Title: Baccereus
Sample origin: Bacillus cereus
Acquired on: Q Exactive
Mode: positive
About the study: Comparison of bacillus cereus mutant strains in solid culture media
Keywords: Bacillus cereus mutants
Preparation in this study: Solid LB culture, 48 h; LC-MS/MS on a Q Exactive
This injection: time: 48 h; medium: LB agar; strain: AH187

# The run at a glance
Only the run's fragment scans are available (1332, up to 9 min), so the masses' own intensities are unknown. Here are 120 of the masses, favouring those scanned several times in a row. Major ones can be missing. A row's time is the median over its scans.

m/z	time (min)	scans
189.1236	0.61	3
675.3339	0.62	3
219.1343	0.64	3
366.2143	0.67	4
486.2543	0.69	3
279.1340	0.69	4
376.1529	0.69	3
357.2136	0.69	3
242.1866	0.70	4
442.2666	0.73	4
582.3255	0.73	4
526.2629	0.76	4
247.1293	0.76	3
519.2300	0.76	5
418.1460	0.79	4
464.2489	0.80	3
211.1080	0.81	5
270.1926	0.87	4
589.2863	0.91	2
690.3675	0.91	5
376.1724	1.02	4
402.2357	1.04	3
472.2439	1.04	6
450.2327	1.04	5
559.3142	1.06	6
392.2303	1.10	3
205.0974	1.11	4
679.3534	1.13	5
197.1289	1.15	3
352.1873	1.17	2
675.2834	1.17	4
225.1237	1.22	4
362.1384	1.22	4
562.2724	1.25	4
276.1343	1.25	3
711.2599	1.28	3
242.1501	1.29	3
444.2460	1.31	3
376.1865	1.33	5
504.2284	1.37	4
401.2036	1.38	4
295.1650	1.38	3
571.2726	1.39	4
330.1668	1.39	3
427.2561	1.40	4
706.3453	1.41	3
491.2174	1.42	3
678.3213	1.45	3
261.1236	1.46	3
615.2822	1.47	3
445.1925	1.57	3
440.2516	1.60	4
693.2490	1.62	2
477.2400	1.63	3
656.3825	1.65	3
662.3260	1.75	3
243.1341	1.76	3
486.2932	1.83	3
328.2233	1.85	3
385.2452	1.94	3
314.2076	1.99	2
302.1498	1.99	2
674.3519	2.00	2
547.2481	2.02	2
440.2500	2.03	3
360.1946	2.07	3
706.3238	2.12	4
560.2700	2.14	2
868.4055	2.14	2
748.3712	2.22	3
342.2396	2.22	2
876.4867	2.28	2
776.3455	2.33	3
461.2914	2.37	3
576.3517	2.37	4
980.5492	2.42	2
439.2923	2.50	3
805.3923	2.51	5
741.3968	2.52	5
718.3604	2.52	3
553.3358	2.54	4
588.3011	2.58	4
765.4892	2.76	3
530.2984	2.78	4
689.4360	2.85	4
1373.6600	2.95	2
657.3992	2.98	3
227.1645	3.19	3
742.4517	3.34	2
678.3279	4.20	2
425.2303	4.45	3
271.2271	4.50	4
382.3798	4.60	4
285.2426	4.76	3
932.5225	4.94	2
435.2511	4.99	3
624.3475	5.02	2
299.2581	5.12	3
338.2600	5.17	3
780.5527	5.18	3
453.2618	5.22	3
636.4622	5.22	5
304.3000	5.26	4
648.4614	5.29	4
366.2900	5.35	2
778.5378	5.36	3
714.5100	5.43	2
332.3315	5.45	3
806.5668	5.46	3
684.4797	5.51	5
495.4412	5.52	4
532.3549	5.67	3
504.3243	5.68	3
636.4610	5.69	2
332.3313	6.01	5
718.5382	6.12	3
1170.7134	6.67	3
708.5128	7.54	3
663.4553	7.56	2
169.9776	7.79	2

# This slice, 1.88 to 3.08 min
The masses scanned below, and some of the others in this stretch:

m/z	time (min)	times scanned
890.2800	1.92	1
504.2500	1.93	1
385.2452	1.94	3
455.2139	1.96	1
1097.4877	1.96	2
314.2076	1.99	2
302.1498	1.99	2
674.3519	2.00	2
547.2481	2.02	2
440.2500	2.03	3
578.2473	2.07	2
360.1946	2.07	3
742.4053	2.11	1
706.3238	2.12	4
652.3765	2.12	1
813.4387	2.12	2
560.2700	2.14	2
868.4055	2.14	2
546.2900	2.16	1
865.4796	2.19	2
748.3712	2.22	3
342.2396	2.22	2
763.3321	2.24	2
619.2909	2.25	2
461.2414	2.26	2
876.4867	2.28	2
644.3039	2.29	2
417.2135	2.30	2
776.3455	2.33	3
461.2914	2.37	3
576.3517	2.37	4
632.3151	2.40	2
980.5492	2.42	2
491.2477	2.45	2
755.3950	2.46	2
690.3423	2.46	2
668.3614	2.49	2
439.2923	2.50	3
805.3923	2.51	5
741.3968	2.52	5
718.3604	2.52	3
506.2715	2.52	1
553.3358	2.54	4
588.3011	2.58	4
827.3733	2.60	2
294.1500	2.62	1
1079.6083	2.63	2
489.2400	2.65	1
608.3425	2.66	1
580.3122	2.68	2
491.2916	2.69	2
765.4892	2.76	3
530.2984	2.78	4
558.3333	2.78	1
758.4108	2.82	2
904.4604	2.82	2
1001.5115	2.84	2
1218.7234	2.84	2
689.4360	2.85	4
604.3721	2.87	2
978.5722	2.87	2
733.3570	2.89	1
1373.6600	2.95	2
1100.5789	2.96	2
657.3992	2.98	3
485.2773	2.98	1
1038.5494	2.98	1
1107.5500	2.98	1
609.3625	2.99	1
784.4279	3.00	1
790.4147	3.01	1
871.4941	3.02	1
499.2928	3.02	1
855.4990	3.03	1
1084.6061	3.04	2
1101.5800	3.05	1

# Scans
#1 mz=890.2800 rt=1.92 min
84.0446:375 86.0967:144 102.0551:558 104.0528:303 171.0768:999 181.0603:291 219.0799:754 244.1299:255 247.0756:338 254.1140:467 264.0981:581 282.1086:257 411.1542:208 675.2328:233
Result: Fragments with one fitting formula: 171.0768 C7H11N2O3+, 102.0551 C4H8NO2+, 86.0967 C5H12N+, 84.0446 C4H6NO+. Often a marker: 84.0446 (glutamate or glutamine fragment); isomers are possible. No formula scored well. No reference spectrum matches.

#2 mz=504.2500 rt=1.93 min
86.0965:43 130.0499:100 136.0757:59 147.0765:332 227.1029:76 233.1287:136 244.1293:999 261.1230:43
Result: Fragments with one fitting formula: 147.0765 C5H11N2O3+, 136.0757 C8H10NO+, 130.0499 C5H8NO3+. Candidate ion formulas, none certain: C29H34N3O5+ 0.43. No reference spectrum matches.

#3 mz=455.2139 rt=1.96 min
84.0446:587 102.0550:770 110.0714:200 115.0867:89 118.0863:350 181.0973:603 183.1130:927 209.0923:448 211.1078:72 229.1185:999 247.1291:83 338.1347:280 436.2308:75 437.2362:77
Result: Ion C20H31N4O8+, likely [M+H-H2O]+ of C20H32N4O9; structure open. A better scan would help confirm this. (p = 0.80).
Annotated peaks: m/z 338.1347 C15H20N3O6+ | m/z 247.1291 C10H19N2O5+ | m/z 229.1185 C10H17N2O4+ | m/z 211.1078 C10H15N2O3+ | m/z 209.0923 C10H13N2O3+ | m/z 183.1130 C9H15N2O2+ | m/z 181.0973 C9H13N2O2+ | m/z 118.0863 C5H12NO2+ | m/z 115.0867 C5H11N2O+ | m/z 110.0714 C5H8N3+ | m/z 102.0550 C4H8NO2+ | m/z 84.0446 C4H6NO+
Ranked candidates for C20H32N4O9 [M+H-H2O]+: CC(C)C(NC(=O)C(CCC(=O)O)NC(=O)C1CCCN1C(=O)C(N)CCC(=O)O)C(=O)O (in silico) 13% | other 87%

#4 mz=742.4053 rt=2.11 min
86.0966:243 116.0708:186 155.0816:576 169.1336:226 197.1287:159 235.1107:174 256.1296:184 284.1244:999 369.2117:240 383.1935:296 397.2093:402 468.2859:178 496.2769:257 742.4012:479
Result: Fragments with one fitting formula: 169.1336 C9H17N2O+, 155.0816 C7H11N2O2+, 116.0708 C5H10NO2+, 86.0966 C5H12N+. Often a marker: 86.0966 (leucine or isoleucine immonium); isomers are possible. No formula scored well. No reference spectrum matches.

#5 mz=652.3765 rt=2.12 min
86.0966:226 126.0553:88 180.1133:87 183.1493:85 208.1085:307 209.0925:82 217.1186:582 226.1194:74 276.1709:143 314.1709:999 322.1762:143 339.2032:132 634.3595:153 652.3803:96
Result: Fragments with one fitting formula: 126.0553 C6H8NO2+, 86.0966 C5H12N+. Often a marker: 86.0966 (leucine or isoleucine immonium); isomers are possible. No formula scored well. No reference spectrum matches.

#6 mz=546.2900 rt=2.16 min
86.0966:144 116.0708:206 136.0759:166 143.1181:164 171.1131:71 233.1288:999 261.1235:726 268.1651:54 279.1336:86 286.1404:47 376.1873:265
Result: Tentatively CC(N)C(=O)NC(C(=O)N1CCCC1C(=O)NC(Cc1ccc(O)cc1)C(=O)N1CCCC1C(=O)O)C(C)C or a related isomer (C27H39N5O7, [M+H]+). (p = 0.62). Class: Polypeptides.
Annotated peaks: m/z 376.1873 C19H26N3O5+ | m/z 286.1404 C12H20N3O5+ | m/z 279.1336 C14H19N2O4+ | m/z 268.1651 C13H22N3O3+ | m/z 261.1235 C14H17N2O3+ | m/z 233.1288 C13H17N2O2+ | m/z 171.1131 C8H15N2O2+ | m/z 143.1181 C7H15N2O+ | m/z 136.0759 C8H10NO+ | m/z 116.0708 C5H10NO2+ | m/z 86.0966 C5H12N+

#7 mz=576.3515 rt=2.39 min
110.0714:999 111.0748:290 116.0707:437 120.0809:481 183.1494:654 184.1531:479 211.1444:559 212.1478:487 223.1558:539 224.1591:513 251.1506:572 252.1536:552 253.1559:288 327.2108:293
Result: Tentative composition C28H46N7O6+. (p = 0.66).
Annotated peaks: m/z 253.1559 C13H21N2O3+ | m/z 251.1506 C12H19N4O2+ | m/z 223.1558 C11H19N4O+ | m/z 211.1444 C11H19N2O2+ | m/z 183.1494 C10H19N2O+ | m/z 120.0809 C8H10N+ | m/z 116.0707 C5H10NO2+ | m/z 110.0714 C5H8N3+
Ranked candidates for C28H45N7O6 [M+H]+: CC(C)CC(NC(=O)C1CCCN1C(=O)C(CC(C)C)NC(=O)C(N)Cc1cnc[nH]1)C(=O)N1CCCC1C(=O)O 18% | CC(C)CC(N)C(=O)NC(Cc1cnc[nH]1)C(=O)N1CCCC1C(=O)NC(CC(C)C)C(=O)N1CCCC1C(=O)O (in silico) 5% | CCC(C)C(NC(=O)C1CCCN1C(=O)C(NC(=O)C(N)Cc1cnc[nH]1)C(C)CC)C(=O)N1CCCC1C(=O)O (in silico) 4% | other 73%

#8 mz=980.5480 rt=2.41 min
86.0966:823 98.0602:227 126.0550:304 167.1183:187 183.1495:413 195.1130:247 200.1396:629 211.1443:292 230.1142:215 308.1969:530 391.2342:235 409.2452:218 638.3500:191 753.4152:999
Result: Fragments with one fitting formula: 167.1183 C9H15N2O+, 126.0550 C6H8NO2+, 98.0602 C5H8NO+, 86.0966 C5H12N+. Often a marker: 86.0966 (leucine or isoleucine immonium); isomers are possible. No formula scored well. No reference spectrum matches.

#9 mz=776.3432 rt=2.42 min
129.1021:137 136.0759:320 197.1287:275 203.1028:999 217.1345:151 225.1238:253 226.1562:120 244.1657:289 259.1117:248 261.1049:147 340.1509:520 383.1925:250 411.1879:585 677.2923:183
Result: Ion C35H50N7O13+, likely [M+H]+ of C35H49N7O13; structure open. A better scan would help confirm this. (p = 0.73).
Annotated peaks: m/z 261.1049 C5H17N4O8+ | m/z 259.1117 C19H15O+ | m/z 244.1657 C11H22N3O3+ | m/z 225.1238 C11H17N2O3+ | m/z 217.1345 C13H17N2O+ | m/z 203.1028 C8H15N2O4+ | m/z 197.1287 C10H17N2O2+ | m/z 136.0759 C8H10NO+ | m/z 129.1021 C6H13N2O+

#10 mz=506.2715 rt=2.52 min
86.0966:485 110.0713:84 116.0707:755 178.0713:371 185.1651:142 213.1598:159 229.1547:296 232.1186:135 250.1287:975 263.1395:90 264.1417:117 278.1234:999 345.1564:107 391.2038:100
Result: Fragments with one fitting formula: 116.0707 C5H10NO2+, 110.0713 C5H8N3+, 86.0966 C5H12N+. Often a marker: 86.0966 (leucine or isoleucine immonium); isomers are possible. No formula scored well. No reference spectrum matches.

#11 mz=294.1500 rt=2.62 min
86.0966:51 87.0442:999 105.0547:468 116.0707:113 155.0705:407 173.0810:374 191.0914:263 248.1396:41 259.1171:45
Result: Fragments with one fitting formula: 116.0707 C5H10NO2+, 105.0547 C4H9O3+, 87.0442 C4H7O2+, 86.0966 C5H12N+. No formula scored well. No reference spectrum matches.

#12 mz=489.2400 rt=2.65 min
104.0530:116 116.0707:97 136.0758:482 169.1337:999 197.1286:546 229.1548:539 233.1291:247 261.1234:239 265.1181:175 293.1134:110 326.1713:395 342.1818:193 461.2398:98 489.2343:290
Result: Fragments with one fitting formula: 169.1337 C9H17N2O+, 136.0758 C8H10NO+, 116.0707 C5H10NO2+. Often a marker: 136.0758 (tyrosine immonium); isomers are possible. No formula scored well. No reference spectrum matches.

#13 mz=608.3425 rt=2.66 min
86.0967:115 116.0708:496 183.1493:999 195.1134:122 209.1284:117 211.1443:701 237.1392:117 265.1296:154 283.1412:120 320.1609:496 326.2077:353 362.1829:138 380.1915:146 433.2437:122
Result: Ion C28H46N7O8+, likely [M+H]+ of C28H45N7O8; structure open. (p = 0.83).
Annotated peaks: m/z 380.1915 C17H26N5O5+ | m/z 283.1412 C12H19N4O4+ | m/z 237.1392 C16H17N2+ | m/z 211.1443 C11H19N2O2+ | m/z 209.1284 C11H17N2O2+ | m/z 195.1134 C10H15N2O2+ | m/z 183.1493 C10H19N2O+ | m/z 116.0708 C5H10NO2+ | m/z 86.0967 C5H12N+

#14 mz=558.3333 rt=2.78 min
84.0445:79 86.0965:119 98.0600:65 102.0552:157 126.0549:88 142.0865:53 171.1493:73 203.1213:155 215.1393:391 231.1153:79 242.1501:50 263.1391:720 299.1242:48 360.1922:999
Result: Fragments with one fitting formula: 171.1493 C9H19N2O+, 142.0865 C7H12NO2+, 126.0549 C6H8NO2+, 102.0552 C4H8NO2+, 98.0600 C5H8NO+, 86.0965 C5H12N+, 84.0445 C4H6NO+. No formula scored well. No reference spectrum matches.

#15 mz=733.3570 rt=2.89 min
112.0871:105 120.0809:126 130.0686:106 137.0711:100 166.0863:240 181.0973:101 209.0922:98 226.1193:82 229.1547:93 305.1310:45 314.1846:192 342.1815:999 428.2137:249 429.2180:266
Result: Fragments with one fitting formula: 137.0711 C7H9N2O+, 120.0809 C8H10N+, 112.0871 C5H10N3+. No formula scored well. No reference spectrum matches.

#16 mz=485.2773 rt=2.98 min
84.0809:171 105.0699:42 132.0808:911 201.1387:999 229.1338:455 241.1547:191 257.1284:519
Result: Ion C26H37N4O5+, likely [M+H]+ of C26H36N4O5; structure open. (p = 0.85). Class: Carboxylic acids and derivatives.
Annotated peaks: m/z 257.1284 C15H17N2O2+ | m/z 241.1547 C12H21N2O3+ | m/z 229.1338 C14H17N2O+ | m/z 201.1387 C13H17N2+ | m/z 132.0808 C9H10N+ | m/z 105.0699 C8H9+ | m/z 84.0809 C5H10N+

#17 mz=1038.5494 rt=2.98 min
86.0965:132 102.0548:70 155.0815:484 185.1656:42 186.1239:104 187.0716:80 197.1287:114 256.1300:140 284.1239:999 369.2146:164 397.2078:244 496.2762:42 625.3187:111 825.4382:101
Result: Tentative composition C46H76N11O16+. Another ion of the same compound would help confirm this. (p = 0.67).
Annotated peaks: m/z 284.1239 C12H18N3O5+ | m/z 197.1287 C10H17N2O2+ | m/z 187.0716 C7H11N2O4+ | m/z 186.1239 C8H16N3O2+ | m/z 185.1656 C10H21N2O+ | m/z 155.0815 C7H11N2O2+ | m/z 102.0548 C4H8NO2+ | m/z 86.0965 C5H12N+

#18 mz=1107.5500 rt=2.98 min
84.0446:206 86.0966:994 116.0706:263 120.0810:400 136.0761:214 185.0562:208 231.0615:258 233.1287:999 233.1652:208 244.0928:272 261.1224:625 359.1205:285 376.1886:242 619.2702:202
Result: Fragments with one fitting formula: 136.0761 C8H10NO+, 120.0810 C8H10N+, 116.0706 C5H10NO2+, 86.0966 C5H12N+, 84.0446 C4H6NO+. Often a marker: 136.0761 (tyrosine immonium), 120.0810 (phenylalanine immonium), 86.0966 (leucine or isoleucine immonium); isomers are possible. No formula scored well. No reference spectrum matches.

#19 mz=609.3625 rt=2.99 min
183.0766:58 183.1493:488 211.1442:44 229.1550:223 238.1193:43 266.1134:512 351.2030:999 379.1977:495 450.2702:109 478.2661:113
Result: Ion C29H49N6O8+, likely [M+H]+ of C29H48N6O8; structure open. (p = 0.86).
Annotated peaks: m/z 478.2661 C23H36N5O6+ | m/z 450.2702 C22H36N5O5+ | m/z 379.1977 C18H27N4O5+ | m/z 266.1134 C12H16N3O4+ | m/z 238.1193 C11H16N3O3+ | m/z 229.1550 C11H21N2O3+ | m/z 211.1442 C11H19N2O2+ | m/z 183.1493 C10H19N2O+ | m/z 183.0766 C8H11N2O3+

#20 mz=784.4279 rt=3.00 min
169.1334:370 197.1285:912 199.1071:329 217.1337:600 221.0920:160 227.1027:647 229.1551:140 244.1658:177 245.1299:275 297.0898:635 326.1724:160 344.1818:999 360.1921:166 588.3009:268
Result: Ion C39H58N7O10+, likely [M+H]+ of C39H57N7O10; structure open. (p = 0.80). Class: Carboxylic acids and derivatives.
Annotated peaks: m/z 244.1658 C11H22N3O3+ | m/z 229.1551 C11H21N2O3+ | m/z 227.1027 C10H15N2O4+ | m/z 221.0920 C11H13N2O3+ | m/z 217.1337 C13H17N2O+ | m/z 199.1071 C9H15N2O3+ | m/z 197.1285 C10H17N2O2+ | m/z 169.1334 C9H17N2O+

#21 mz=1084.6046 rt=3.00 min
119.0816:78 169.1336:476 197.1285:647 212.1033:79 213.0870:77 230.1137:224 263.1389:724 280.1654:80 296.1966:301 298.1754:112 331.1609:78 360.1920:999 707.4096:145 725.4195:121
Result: Tentatively CC(C)C(NC(=O)C(NC(=O)C1CCCN1C(=O)C(NC(=O)C(CCC(N)=O)NC(=O)C(N)C(C)O)C(C)O)C(C)C)C(=O)NC(C(=O)N1CCCC1C(=O)N1CCCC1C(=O)NC(Cc1ccccc1)C(=O)O)C(C)C or a related isomer (C52H81N11O14, [M+H]+). (p = 0.51). Class: Carboxylic acids and derivatives.
Annotated peaks: m/z 298.1754 C14H24N3O4+ | m/z 296.1966 C15H26N3O3+ | m/z 280.1654 C14H22N3O3+ | m/z 263.1389 C14H19N2O3+ | m/z 230.1137 C9H16N3O4+ | m/z 213.0870 C9H13N2O4+ | m/z 212.1033 C9H14N3O3+ | m/z 197.1285 C10H17N2O2+ | m/z 169.1336 C9H17N2O+ | m/z 119.0816 C4H11N2O2+
Ranked candidates for C52H81N11O14 [M+H]+: CC(C)C(NC(=O)C(NC(=O)C1CCCN1C(=O)C(NC(=O)C(CCC(N)=O)NC(=O)C(N)C(C)O)C(C)O)C(C)C)C(=O)NC(C(=O)N1CCCC1C(=O)N1CCCC1C(=O)NC(Cc1ccccc1)C(=O)O)C(C)C 35% | other 65%

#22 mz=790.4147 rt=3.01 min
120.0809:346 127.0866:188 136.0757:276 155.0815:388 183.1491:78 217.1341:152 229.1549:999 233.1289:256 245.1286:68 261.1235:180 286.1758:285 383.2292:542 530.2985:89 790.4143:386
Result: Likely CCC(C)C(NC(=O)C1CCCN1C(=O)CNC(=O)C1CCCN1C(=O)C(Cc1ccccc1)NC(=O)C1CCCN1C(=O)C(N)Cc1ccc(O)cc1)C(=O)O or a close isomer (C41H55N7O9, [M+H]+). (p = 0.72).
Annotated peaks: m/z 790.4143 C41H56N7O9+ (precursor) | m/z 530.2985 C27H40N5O6+ | m/z 286.1758 C13H24N3O4+ | m/z 261.1235 C14H17N2O3+ | m/z 245.1286 C14H17N2O2+ | m/z 233.1289 C13H17N2O2+ | m/z 229.1549 C11H21N2O3+ | m/z 217.1341 C13H17N2O+ | m/z 183.1491 C10H19N2O+ | m/z 155.0815 C7H11N2O2+ | m/z 136.0757 C8H10NO+ | m/z 127.0866 C6H11N2O+ | m/z 120.0809 C8H10N+

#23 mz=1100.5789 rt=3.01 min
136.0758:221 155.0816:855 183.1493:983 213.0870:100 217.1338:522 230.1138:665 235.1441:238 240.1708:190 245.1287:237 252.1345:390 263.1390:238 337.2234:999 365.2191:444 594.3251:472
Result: Tentatively CCC(C)C(NC(=O)C1CCCN1C(=O)CNC(=O)C1CCCN1C(=O)C(Cc1ccccc1)NC(=O)C1CCCN1C(=O)C(Cc1ccc(O)cc1)NC(=O)C(N)C(C)C)C(=O)N1CCCC1C(=O)NC(CC(N)=O)C(=O)O or a related isomer (C55H77N11O13, [M+H]+). (p = 0.51). Class: Carboxylic acids and derivatives.
Annotated peaks: m/z 263.1390 C14H19N2O3+ | m/z 252.1345 C12H18N3O3+ | m/z 245.1287 C14H17N2O2+ | m/z 240.1708 C12H22N3O2+ | m/z 235.1441 C13H19N2O2+ | m/z 230.1138 C9H16N3O4+ | m/z 217.1338 C13H17N2O+ | m/z 213.0870 C9H13N2O4+ | m/z 183.1493 C10H19N2O+ | m/z 155.0816 C7H11N2O2+ | m/z 136.0758 C8H10NO+
Ranked candidates for C55H77N11O13 [M+H]+: CCC(C)C(NC(=O)C1CCCN1C(=O)CNC(=O)C1CCCN1C(=O)C(Cc1ccccc1)NC(=O)C1CCCN1C(=O)C(Cc1ccc(O)cc1)NC(=O)C(N)C(C)C)C(=O)N1CCCC1C(=O)NC(CC(N)=O)C(=O)O 20% | other 80%

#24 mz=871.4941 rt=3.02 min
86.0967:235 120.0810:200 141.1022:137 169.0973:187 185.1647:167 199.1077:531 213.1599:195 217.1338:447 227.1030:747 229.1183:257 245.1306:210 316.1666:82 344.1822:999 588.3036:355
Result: Ion C43H67N8O11+, likely [M+H]+ of C43H66N8O11; structure open. (p = 0.81).
Annotated peaks: m/z 588.3036 C29H42N5O8+ | m/z 316.1666 C17H22N3O3+ | m/z 229.1183 C10H17N2O4+ | m/z 227.1030 C10H15N2O4+ | m/z 217.1338 C13H17N2O+ | m/z 213.1599 C11H21N2O2+ | m/z 199.1077 C9H15N2O3+ | m/z 185.1647 C10H21N2O+ | m/z 169.0973 C8H13N2O2+ | m/z 141.1022 C7H13N2O+ | m/z 120.0810 C8H10N+ | m/z 86.0967 C5H12N+

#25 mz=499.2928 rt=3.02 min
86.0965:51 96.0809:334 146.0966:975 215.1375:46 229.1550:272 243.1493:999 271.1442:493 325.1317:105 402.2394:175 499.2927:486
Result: Ion C27H39N4O5+, likely [M+H]+ of C27H38N4O5; structure open. (p = 0.87).
Annotated peaks: m/z 499.2927 C27H39N4O5+ (precursor) | m/z 402.2394 C22H32N3O4+ loss of C5H7NO | m/z 325.1317 C19H19NO4+• | m/z 271.1442 C16H19N2O2+ | m/z 243.1493 C15H19N2O+ | m/z 229.1550 C11H21N2O3+ | m/z 146.0966 C10H12N+ | m/z 96.0809 C6H10N+ | m/z 86.0965 C5H12N+

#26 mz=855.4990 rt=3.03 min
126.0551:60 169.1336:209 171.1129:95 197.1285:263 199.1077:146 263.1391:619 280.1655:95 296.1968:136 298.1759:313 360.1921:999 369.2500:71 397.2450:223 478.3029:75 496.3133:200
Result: Tentatively CC(C)C(NC(=O)C(NC(=O)C1CCCN1C(=O)C(N)C(C)O)C(C)C)C(=O)NC(C(=O)N1CCCC1C(=O)N1CCCC1C(=O)NC(Cc1ccccc1)C(=O)O)C(C)C or a related isomer (C43H66N8O10, [M+H]+). (p = 0.64).
Annotated peaks: m/z 298.1759 C14H24N3O4+ | m/z 296.1968 C15H26N3O3+ | m/z 280.1655 C14H22N3O3+ | m/z 263.1391 C14H19N2O3+ | m/z 199.1077 C9H15N2O3+ | m/z 197.1285 C10H17N2O2+ | m/z 171.1129 C8H15N2O2+ | m/z 169.1336 C9H17N2O+ | m/z 126.0551 C6H8NO2+

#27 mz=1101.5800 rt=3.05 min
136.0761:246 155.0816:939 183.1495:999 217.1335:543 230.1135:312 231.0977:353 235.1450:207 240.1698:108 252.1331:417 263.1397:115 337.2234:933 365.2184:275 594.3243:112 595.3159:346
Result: Ion C55H78N11O13+, likely [M+H]+ of C55H77N11O13; structure open. (p = 0.86) Class: Carboxylic acids and derivatives. What was isolated is the M+1 isotope of that ion.

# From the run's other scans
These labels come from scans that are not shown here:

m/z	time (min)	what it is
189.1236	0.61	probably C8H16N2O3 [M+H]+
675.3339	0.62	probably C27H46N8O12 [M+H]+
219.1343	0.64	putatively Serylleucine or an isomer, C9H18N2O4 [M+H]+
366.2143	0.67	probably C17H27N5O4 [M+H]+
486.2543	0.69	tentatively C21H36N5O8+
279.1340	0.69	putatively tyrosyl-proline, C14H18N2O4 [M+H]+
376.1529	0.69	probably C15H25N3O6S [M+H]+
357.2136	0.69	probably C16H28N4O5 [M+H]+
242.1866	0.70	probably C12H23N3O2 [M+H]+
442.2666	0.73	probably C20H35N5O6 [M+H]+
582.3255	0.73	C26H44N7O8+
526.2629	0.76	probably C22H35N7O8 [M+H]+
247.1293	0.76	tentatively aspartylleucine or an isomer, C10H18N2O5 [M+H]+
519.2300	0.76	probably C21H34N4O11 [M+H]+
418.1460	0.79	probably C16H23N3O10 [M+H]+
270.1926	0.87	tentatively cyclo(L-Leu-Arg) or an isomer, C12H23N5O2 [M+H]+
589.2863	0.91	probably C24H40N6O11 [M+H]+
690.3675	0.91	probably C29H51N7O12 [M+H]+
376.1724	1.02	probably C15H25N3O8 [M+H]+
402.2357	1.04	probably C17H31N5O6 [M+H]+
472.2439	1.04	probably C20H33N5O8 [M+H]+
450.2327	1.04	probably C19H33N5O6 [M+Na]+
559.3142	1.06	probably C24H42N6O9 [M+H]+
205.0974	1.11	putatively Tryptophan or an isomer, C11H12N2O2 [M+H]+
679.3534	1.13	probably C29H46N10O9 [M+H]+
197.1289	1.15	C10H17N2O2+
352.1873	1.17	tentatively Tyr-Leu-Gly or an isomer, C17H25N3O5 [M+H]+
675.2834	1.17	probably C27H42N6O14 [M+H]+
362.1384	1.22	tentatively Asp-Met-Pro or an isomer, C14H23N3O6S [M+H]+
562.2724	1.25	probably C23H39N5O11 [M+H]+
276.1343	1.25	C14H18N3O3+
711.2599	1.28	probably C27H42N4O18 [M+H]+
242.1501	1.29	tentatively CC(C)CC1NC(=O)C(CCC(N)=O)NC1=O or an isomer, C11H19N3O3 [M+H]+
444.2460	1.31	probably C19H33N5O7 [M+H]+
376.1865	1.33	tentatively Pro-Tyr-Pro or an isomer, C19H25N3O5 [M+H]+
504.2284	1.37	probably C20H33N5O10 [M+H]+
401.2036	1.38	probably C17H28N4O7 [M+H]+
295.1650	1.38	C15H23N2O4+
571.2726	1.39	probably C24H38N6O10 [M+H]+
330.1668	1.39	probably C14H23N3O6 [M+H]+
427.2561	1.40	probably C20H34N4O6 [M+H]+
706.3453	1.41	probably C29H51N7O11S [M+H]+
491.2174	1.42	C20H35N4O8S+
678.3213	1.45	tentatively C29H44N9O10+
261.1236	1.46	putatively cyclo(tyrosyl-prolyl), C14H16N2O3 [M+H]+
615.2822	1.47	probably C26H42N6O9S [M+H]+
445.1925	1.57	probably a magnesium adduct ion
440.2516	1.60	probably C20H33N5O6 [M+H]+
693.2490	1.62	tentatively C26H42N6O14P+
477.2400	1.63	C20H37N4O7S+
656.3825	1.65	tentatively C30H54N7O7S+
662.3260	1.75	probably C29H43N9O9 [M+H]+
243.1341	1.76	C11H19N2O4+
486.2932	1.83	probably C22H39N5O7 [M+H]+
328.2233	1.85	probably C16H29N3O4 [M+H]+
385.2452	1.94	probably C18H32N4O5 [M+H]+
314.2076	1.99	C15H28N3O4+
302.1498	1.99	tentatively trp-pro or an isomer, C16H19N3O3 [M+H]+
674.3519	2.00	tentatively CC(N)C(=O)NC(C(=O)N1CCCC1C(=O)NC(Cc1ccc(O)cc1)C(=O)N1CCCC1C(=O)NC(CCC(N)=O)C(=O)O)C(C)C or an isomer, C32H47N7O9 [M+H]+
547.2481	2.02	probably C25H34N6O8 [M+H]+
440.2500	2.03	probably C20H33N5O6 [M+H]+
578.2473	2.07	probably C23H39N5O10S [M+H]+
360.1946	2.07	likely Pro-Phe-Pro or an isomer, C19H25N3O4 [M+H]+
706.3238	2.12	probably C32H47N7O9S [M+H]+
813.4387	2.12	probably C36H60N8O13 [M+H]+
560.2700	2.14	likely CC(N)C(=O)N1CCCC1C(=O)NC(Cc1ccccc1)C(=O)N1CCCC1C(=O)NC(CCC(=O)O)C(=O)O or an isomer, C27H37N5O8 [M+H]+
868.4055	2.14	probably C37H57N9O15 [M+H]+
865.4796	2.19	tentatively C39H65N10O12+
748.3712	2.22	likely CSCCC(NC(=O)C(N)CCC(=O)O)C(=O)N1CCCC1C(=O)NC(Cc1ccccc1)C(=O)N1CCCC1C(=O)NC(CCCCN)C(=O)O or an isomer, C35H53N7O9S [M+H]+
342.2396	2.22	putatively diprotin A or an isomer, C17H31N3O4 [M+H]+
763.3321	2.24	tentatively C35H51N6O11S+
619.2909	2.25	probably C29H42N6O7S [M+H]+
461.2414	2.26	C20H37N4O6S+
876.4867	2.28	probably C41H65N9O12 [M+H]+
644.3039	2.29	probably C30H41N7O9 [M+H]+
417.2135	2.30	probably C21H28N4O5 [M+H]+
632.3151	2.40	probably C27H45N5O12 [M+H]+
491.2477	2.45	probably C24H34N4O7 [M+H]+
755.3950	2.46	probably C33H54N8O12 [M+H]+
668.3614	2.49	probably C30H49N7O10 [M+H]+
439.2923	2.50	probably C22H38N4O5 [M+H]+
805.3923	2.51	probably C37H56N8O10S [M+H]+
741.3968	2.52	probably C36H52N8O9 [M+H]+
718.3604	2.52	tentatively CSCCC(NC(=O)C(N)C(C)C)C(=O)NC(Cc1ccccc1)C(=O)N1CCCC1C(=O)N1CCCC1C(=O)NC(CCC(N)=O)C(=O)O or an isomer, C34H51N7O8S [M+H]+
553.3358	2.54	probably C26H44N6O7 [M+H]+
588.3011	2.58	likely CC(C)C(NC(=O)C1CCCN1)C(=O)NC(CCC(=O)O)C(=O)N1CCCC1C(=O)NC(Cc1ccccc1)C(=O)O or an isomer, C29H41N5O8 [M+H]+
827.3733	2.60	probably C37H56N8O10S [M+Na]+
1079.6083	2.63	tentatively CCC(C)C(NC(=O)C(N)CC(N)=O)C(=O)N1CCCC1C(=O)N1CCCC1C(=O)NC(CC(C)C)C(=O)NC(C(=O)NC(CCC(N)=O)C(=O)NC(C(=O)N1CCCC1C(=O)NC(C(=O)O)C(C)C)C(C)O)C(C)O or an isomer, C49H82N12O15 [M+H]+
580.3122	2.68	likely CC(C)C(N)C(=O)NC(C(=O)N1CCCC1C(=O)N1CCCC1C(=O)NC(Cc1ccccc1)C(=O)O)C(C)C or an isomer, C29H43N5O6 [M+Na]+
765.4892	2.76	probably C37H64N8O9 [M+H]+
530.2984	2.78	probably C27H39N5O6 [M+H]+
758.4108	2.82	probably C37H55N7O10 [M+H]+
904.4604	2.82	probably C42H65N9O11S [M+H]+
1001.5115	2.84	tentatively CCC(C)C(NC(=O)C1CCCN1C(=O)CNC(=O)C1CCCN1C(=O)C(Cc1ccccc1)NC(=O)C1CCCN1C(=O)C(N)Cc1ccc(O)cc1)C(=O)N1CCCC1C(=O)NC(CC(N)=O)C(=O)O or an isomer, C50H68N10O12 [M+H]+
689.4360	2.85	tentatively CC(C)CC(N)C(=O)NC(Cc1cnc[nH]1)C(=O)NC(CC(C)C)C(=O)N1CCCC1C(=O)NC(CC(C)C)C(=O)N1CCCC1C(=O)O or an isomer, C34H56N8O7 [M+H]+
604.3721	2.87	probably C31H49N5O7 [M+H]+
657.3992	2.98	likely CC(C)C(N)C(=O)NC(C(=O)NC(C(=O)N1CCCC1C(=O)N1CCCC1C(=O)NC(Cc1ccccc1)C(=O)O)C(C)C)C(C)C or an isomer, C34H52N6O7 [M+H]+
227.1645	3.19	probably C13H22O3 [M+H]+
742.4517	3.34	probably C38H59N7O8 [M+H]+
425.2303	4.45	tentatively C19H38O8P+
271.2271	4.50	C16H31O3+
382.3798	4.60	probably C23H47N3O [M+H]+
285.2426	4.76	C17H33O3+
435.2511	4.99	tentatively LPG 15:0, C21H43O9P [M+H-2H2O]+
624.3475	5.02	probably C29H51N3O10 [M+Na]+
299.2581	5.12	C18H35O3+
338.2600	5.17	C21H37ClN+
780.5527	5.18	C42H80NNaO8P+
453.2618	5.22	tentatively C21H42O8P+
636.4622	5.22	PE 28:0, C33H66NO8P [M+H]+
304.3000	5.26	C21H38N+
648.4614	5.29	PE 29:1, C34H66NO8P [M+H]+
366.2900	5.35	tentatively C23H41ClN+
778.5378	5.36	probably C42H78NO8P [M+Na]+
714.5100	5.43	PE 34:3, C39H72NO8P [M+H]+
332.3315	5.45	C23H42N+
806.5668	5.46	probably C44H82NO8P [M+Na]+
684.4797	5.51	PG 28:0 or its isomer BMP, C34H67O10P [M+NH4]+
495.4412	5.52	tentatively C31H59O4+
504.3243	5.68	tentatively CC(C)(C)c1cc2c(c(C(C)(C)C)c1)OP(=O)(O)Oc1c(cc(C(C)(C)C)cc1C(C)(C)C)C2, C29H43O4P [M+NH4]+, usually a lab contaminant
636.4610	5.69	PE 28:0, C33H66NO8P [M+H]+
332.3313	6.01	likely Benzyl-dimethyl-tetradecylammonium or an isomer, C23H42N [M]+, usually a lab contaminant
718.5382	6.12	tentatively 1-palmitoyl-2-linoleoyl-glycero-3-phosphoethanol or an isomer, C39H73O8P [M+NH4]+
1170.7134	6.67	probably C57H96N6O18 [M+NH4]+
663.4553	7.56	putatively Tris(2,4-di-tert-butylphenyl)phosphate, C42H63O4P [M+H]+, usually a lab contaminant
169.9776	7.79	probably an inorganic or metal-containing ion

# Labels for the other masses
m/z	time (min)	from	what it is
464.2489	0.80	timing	probably [M+Na]+ of the molecule that gives 442.2666 (C20H35N5O6)
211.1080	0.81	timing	probably [M+H-2H2O]+ of the molecule that gives 247.1293 (tentatively aspartylleucine or an isomer)
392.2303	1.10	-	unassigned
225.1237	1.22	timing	probably [M+H-NH3]+ of the molecule that gives 242.1501 (tentatively CC(C)CC1NC(=O)C(CCC(N)=O)NC1=O or an isomer)
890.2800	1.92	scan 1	unassigned
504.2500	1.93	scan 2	unassigned
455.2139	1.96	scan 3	probably C20H32N4O9 [M+H-H2O]+
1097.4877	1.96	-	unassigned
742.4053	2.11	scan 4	unassigned
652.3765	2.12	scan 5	unassigned
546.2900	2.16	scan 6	tentatively CC(N)C(=O)NC(C(=O)N1CCCC1C(=O)NC(Cc1ccc(O)cc1)C(=O)N1CCCC1C(=O)O)C(C)C or an isomer, C27H39N5O7 [M+H]+
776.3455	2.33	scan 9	probably C35H49N7O13 [M+H]+
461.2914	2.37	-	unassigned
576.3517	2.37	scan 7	tentatively C28H46N7O6+
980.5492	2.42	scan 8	unassigned
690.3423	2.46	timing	probably [M+Na]+ of the molecule that gives 668.3614 (C30H49N7O10)
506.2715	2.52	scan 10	unassigned
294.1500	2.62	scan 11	unassigned
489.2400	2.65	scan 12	unassigned
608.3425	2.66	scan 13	probably C28H45N7O8 [M+H]+
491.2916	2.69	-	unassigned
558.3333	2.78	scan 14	unassigned
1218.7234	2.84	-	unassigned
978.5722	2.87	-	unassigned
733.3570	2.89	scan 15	unassigned
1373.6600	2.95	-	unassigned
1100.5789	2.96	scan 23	tentatively CCC(C)C(NC(=O)C1CCCN1C(=O)CNC(=O)C1CCCN1C(=O)C(Cc1ccccc1)NC(=O)C1CCCN1C(=O)C(Cc1ccc(O)cc1)NC(=O)C(N)C(C)C)C(=O)N1CCCC1C(=O)NC(CC(N)=O)C(=O)O or an isomer, C55H77N11O13 [M+H]+
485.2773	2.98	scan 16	probably C26H36N4O5 [M+H]+
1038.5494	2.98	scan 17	tentatively C46H76N11O16+
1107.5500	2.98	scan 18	unassigned
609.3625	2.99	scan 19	probably C29H48N6O8 [M+H]+
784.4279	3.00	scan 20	probably C39H57N7O10 [M+H]+
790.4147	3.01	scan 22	likely CCC(C)C(NC(=O)C1CCCN1C(=O)CNC(=O)C1CCCN1C(=O)C(Cc1ccccc1)NC(=O)C1CCCN1C(=O)C(N)Cc1ccc(O)cc1)C(=O)O or an isomer, C41H55N7O9 [M+H]+
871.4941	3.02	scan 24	probably C43H66N8O11 [M+H]+
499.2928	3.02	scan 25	probably C27H38N4O5 [M+H]+
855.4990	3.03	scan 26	tentatively CC(C)C(NC(=O)C(NC(=O)C1CCCN1C(=O)C(N)C(C)O)C(C)C)C(=O)NC(C(=O)N1CCCC1C(=O)N1CCCC1C(=O)NC(Cc1ccccc1)C(=O)O)C(C)C or an isomer, C43H66N8O10 [M+H]+
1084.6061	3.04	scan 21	tentatively CC(C)C(NC(=O)C(NC(=O)C1CCCN1C(=O)C(NC(=O)C(CCC(N)=O)NC(=O)C(N)C(C)O)C(C)O)C(C)C)C(=O)NC(C(=O)N1CCCC1C(=O)N1CCCC1C(=O)NC(Cc1ccccc1)C(=O)O)C(C)C or an isomer, C52H81N11O14 [M+H]+
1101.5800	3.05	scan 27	perhaps an isotope peak of C55H78N11O13+
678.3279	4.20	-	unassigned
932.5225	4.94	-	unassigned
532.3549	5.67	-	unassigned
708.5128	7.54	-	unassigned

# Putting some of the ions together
- At 0.73 min, 2 masses probably come from one molecule, C20H35N5O6: 442.2666 [M+H]+ and 464.2489 [M+Na]+.
- At 0.76 min, 2 masses probably come from one molecule, tentatively aspartylleucine or an isomer (C10H18N2O5): 247.1293 [M+H]+ and 211.1080 [M+H-2H2O]+.
- At 1.29 min, 2 masses probably come from one molecule, tentatively CC(C)CC1NC(=O)C(CCC(N)=O)NC1=O or an isomer (C11H19N3O3): 242.1501 [M+H]+ and 225.1237 [M+H-NH3]+.
- At 2.49 min, 2 masses probably come from one molecule, C30H49N7O10: 668.3614 [M+H]+ and 690.3423 [M+Na]+.